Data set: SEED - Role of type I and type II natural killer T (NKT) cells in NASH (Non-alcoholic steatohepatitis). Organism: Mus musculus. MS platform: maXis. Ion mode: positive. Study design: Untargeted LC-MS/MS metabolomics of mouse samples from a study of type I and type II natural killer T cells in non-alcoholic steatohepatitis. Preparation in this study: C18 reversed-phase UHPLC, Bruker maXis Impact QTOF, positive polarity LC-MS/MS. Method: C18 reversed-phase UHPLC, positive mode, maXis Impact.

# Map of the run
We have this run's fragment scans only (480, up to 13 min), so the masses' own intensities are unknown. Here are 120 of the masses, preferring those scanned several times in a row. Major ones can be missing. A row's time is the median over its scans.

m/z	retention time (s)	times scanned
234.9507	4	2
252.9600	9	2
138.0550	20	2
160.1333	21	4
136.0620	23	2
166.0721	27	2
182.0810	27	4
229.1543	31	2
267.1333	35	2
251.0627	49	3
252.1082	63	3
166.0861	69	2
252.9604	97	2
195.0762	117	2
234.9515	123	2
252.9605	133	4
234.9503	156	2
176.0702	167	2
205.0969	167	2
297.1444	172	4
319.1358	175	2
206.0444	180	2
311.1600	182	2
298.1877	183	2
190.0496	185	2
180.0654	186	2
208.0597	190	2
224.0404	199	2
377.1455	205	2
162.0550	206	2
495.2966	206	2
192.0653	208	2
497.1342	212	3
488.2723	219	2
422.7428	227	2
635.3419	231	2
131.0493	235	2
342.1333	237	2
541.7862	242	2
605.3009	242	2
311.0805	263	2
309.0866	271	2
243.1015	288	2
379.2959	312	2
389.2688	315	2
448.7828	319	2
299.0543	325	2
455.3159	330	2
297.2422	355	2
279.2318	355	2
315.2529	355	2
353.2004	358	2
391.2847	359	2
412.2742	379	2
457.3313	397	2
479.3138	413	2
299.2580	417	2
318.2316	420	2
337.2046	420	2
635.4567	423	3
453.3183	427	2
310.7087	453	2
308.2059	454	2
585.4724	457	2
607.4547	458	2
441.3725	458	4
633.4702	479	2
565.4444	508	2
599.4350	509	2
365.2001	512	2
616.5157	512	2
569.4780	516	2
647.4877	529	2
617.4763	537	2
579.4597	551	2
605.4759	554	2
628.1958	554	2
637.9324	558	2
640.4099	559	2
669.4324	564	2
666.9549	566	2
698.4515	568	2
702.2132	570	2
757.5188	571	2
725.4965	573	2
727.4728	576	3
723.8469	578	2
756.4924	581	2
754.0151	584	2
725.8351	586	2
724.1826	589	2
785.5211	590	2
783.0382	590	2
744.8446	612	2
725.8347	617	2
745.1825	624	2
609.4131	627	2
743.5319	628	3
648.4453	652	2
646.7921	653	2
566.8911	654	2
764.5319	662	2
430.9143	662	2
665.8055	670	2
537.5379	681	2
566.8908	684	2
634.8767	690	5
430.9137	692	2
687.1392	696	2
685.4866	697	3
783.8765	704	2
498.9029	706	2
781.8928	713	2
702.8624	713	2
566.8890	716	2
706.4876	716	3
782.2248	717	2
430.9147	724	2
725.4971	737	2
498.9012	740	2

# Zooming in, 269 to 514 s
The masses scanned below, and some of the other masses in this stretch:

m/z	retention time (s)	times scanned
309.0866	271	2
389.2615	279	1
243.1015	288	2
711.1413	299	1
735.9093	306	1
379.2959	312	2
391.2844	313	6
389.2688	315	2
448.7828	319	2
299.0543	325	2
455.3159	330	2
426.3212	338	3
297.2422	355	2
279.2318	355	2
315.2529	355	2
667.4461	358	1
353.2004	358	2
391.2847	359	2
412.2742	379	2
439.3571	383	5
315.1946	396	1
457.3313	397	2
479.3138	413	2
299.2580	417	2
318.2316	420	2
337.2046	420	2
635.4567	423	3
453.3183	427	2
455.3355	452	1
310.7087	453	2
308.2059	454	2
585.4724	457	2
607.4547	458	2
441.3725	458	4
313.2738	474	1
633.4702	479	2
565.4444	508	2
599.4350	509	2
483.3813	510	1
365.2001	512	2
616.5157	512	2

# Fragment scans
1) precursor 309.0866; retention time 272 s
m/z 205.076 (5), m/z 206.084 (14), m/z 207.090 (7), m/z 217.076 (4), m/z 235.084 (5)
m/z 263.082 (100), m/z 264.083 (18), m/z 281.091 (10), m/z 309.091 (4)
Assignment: [M+H]+ of C17H12N2O4, probably Flazin, O=C(O)c1cc2c([nH]c3ccccc32)c(-c2ccc(CO)o2)n1. Likely class: Harmala alkaloids.
Peaks: m/z 263.082 C16H11N2O2+ (loss of CH2O2) | m/z 217.076 C15H9N2+ (loss of C2H4O4) | m/z 206.084 C14H10N2+• | m/z 205.076 C14H9N2+
Chance of each structure for C17H12N2O4 [M+H]+: Flazin, O=C(O)c1cc2c([nH]c3ccccc32)c(-c2ccc(CO)o2)n1: 0.81 | other: 0.19

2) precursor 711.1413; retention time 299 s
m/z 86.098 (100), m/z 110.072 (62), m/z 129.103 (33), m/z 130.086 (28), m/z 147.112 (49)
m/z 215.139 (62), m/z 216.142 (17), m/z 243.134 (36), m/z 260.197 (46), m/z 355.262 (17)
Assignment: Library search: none. No formula scored well. Fragments with one fitting formula: 147.112 C6H15N2O2+, 130.086 C6H12NO2+, 129.103 C6H13N2O+, 110.072 C5H8N3+. Commonly read as 110.072 (histidine immonium), though other structures fit.

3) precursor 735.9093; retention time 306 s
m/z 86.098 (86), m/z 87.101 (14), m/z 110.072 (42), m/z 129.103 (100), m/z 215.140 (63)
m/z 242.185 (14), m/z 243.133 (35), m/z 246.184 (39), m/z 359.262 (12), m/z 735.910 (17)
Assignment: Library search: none. No formula scored well. Fragments with one fitting formula: 129.103 C6H13N2O+, 110.072 C5H8N3+. Commonly read as 110.072 (histidine immonium), though other structures fit.

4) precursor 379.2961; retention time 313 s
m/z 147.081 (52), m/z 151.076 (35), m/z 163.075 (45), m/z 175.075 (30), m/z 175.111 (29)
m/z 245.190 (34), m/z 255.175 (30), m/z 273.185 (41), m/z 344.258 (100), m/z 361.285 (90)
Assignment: Ion formula probably C22H39N2O3+.
Peaks: m/z 361.285 C22H37N2O2+ (loss of H2O) | m/z 344.258 C22H34NO2+ (loss of H2O + NH3) | m/z 245.190 C17H25O+ | m/z 175.075 C11H11O2+ | m/z 163.075 C10H11O2+ | m/z 151.076 C9H11O2+ | m/z 147.081 C10H11O+

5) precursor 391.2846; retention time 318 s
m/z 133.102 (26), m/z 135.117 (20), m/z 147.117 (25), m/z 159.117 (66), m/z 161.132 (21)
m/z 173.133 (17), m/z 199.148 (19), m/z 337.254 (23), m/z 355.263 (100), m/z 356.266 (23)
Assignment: Likely formula C24H38O4 ([M+H]+, ion C24H39O4+). Likely class: Steroids and steroid derivatives.
Peaks: m/z 355.263 C24H35O2+ (loss of 2 H2O) | m/z 337.254 C24H33O+ (loss of 3 H2O) | m/z 199.148 C15H19+ | m/z 173.133 C13H17+ | m/z 161.132 C12H17+ | m/z 159.117 C12H15+ | m/z 147.117 C11H15+ | m/z 135.117 C10H15+ | m/z 133.102 C10H13+
Chance of each structure: CC(CCC(=O)O)C1CCC2C3CC(=O)C4CC(O)CCC4(C)C3CCC12C as [M+H]+: 0.16 | 3beta,7beta-Dihydroxychol-5-en-24-oic Acid, CC(CCC(=O)O)C1CCC2C3C(O)C=C4CC(O)CCC4(C)C3CCC12C as [M+H]+: 0.06 | Muricholic acid, CC(CCC(=O)O)C1CCC2C3C(O)C(O)C4CC(O)CCC4(C)C3CCC12C as [M+H-H2O]+: 0.04 | 12alpha-hydroxy-3-oxo-5beta-cholan-24-oate, CC(CCC(=O)O)C1CCC2C3CCC4CC(=O)CCC4(C)C3CC(O)C12C as [M+H]+: 0.04 | other: 0.70

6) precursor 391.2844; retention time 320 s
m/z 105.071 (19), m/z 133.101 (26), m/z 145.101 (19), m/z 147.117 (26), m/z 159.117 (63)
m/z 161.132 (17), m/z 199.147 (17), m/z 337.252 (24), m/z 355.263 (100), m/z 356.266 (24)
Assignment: Likely formula C24H38O4 ([M+H]+, ion C24H39O4+). Likely class: Steroids and steroid derivatives.
Peaks: m/z 355.263 C24H35O2+ (loss of 2 H2O) | m/z 337.252 C24H33O+ (loss of 3 H2O) | m/z 199.147 C15H19+ | m/z 161.132 C12H17+ | m/z 159.117 C12H15+ | m/z 147.117 C11H15+ | m/z 145.101 C11H13+ | m/z 133.101 C10H13+ | m/z 105.071 C8H9+
Chance of each structure: CC(CCC(=O)O)C1CCC2C3CC(=O)C4CC(O)CCC4(C)C3CCC12C as [M+H]+: 0.16 | 3beta,7beta-Dihydroxychol-5-en-24-oic Acid, CC(CCC(=O)O)C1CCC2C3C(O)C=C4CC(O)CCC4(C)C3CCC12C as [M+H]+: 0.06 | Muricholic acid, CC(CCC(=O)O)C1CCC2C3C(O)C(O)C4CC(O)CCC4(C)C3CCC12C as [M+H-H2O]+: 0.04 | 12alpha-hydroxy-3-oxo-5beta-cholan-24-oate, CC(CCC(=O)O)C1CCC2C3CCC4CC(=O)CCC4(C)C3CC(O)C12C as [M+H]+: 0.04 | other: 0.70

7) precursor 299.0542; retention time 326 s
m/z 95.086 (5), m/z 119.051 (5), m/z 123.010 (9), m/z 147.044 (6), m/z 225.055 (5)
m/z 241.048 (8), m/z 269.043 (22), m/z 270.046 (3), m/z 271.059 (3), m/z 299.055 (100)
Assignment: The ion is C16H11O6+. A better scan would help confirm this.

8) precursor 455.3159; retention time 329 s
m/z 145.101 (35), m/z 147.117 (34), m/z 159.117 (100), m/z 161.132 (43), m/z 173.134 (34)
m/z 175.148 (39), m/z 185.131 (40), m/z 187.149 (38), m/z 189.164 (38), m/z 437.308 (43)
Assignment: The ion is C29H43O4+.
Peaks: m/z 189.164 C14H21+ | m/z 187.149 C14H19+ | m/z 175.148 C13H19+ | m/z 161.132 C12H17+ | m/z 159.117 C12H15+ | m/z 147.117 C11H15+ | m/z 145.101 C11H13+

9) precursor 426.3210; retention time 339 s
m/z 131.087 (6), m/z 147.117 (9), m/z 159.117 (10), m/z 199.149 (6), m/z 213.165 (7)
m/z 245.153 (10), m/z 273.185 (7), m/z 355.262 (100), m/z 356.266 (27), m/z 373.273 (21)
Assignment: The ion is C24H44NO5+.

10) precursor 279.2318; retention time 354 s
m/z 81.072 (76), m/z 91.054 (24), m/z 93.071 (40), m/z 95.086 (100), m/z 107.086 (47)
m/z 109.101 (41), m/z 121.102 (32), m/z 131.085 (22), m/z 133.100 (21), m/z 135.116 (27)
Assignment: Likely the lipid FA 18:3 (C18H30O2, [M+H]+).
Peaks: m/z 135.116 C10H15+ | m/z 133.100 C10H13+ | m/z 131.085 C10H11+ | m/z 109.101 C8H13+ | m/z 107.086 C8H11+ | m/z 95.086 C7H11+ | m/z 93.071 C7H9+ | m/z 91.054 C7H7+

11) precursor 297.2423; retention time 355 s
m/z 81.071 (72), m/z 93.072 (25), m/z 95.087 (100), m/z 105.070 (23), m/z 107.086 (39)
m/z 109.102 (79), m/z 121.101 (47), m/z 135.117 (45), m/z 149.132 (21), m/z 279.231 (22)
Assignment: The ion is C18H33O3+.
Peaks: m/z 279.231 C18H31O2+ (loss of H2O) | m/z 149.132 C11H17+ | m/z 135.117 C10H15+ | m/z 121.101 C9H13+ | m/z 109.102 C8H13+ | m/z 107.086 C8H11+ | m/z 105.070 C8H9+

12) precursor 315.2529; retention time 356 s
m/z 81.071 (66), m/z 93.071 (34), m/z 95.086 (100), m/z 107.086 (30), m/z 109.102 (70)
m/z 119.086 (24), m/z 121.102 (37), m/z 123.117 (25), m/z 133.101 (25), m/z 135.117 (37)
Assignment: Likely formula C18H34O4 ([M+H]+, ion C18H35O4+).
Peaks: m/z 135.117 C10H15+ | m/z 133.101 C10H13+ | m/z 123.117 C9H15+ | m/z 121.102 C9H13+ | m/z 119.086 C9H11+ | m/z 109.102 C8H13+ | m/z 107.086 C8H11+ | m/z 95.086 C7H11+ | m/z 93.071 C7H9+
Chance of each structure for C18H34O4 [M+H]+: 18-hydroxy-(9,10)-epoxy-octadecanoate, O=C(O)CCCCCCCC1OC1CCCCCCCCO: 0.11 | other: 0.89

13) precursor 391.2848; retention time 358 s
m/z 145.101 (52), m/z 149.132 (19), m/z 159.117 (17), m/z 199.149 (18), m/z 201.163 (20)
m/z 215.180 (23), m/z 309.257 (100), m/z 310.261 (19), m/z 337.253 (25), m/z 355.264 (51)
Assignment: Level 2: 12-Ketolithocholic acid | C24H38O4 | [M+H]+ | CC(CCC(=O)O)C1CCC2C3CCC4CC(O)CCC4(C)C3CC(=O)C12C Isomers are not excluded.
Peaks: m/z 355.264 C24H35O2+ (loss of 2 H2O) | m/z 337.253 C24H33O+ (loss of 3 H2O) | m/z 309.257 C23H33+ | m/z 215.180 C16H23+ | m/z 201.163 C15H21+ | m/z 199.149 C15H19+ | m/z 159.117 C12H15+ | m/z 149.132 C11H17+ | m/z 145.101 C11H13+

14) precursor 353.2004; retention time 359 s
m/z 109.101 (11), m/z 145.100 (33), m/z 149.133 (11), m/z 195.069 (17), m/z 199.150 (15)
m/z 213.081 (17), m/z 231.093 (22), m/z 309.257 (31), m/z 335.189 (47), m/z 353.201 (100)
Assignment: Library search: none. No formula scored well. Neutral losses: H2O to 335.189. Fragments with one fitting formula: 149.133 C11H17+.

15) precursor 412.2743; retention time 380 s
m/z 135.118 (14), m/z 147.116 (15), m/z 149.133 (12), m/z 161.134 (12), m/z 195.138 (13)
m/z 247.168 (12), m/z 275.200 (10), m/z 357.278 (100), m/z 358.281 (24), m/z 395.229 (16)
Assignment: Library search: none. No formula scored well. Fragments with one fitting formula: 149.133 C11H17+.

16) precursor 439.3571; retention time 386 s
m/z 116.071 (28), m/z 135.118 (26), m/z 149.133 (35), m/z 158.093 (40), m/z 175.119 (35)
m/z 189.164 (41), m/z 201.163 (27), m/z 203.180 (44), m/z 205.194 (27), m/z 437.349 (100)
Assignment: The ion is C30H47O2+.
Peaks: m/z 203.180 C15H23+ | m/z 201.163 C15H21+ | m/z 189.164 C14H21+ | m/z 149.133 C11H17+ | m/z 135.118 C10H15+

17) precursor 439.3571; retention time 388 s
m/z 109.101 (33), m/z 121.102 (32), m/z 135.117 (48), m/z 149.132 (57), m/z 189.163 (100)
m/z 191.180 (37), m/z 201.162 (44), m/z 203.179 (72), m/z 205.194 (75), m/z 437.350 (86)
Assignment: The ion is C30H47O2+. Likely class: Prenol lipids.
Peaks: m/z 203.179 C15H23+ | m/z 191.180 C14H23+ | m/z 189.163 C14H21+ | m/z 149.132 C11H17+ | m/z 135.117 C10H15+ | m/z 121.102 C9H13+ | m/z 109.101 C8H13+

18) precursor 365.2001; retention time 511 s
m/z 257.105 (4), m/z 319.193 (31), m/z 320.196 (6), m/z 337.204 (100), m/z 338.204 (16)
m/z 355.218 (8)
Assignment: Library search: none. Tentative formulas, best first: C20H30ClN2O2+, score 0.11. Neutral losses: CO to 337.204.

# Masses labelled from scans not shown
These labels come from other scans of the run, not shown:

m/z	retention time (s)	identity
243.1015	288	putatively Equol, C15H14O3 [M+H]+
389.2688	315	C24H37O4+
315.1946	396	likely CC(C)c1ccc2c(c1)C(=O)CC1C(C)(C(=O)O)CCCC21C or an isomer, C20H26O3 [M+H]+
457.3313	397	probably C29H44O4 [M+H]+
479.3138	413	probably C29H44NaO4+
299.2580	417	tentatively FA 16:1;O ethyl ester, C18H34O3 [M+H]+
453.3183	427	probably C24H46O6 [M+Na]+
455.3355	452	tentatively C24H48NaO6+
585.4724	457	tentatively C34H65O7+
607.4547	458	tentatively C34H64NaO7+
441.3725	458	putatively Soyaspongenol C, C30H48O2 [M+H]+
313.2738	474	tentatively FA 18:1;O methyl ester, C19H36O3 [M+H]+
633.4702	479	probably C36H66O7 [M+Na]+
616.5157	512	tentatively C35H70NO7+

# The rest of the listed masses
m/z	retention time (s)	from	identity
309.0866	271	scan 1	likely Flazin, C17H12N2O4 [M+H]+
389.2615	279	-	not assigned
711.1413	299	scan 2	not assigned
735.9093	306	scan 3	not assigned
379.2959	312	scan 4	tentatively C22H39N2O3+
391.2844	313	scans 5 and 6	probably C24H38O4 [M+H]+
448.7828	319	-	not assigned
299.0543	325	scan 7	probably C16H11O6+
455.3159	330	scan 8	C29H43O4+
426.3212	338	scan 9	probably C24H44NO5+
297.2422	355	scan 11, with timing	probably [M+H-H2O]+ of the molecule that gives 315.2529 (C18H34O4)
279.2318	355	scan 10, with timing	likely FA 18:3, C18H30O2 [M+H]+, though it may just be [M+H-2H2O]+ of the molecule that gives 315.2529 (C18H34O4)
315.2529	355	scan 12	probably C18H34O4 [M+H]+
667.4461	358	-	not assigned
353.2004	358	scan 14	not assigned
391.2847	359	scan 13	putatively 12-Ketolithocholic acid, C24H38O4 [M+H]+
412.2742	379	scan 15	not assigned
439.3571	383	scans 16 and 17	C30H47O2+
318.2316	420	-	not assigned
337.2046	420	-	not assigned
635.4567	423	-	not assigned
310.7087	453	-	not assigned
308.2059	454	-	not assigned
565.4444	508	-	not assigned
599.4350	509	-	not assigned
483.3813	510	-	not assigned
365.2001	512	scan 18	not assigned

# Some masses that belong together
- At 355 s, 2 masses probably come from one molecule, C18H34O4: 315.2529 [M+H]+ and 297.2422 [M+H-H2O]+.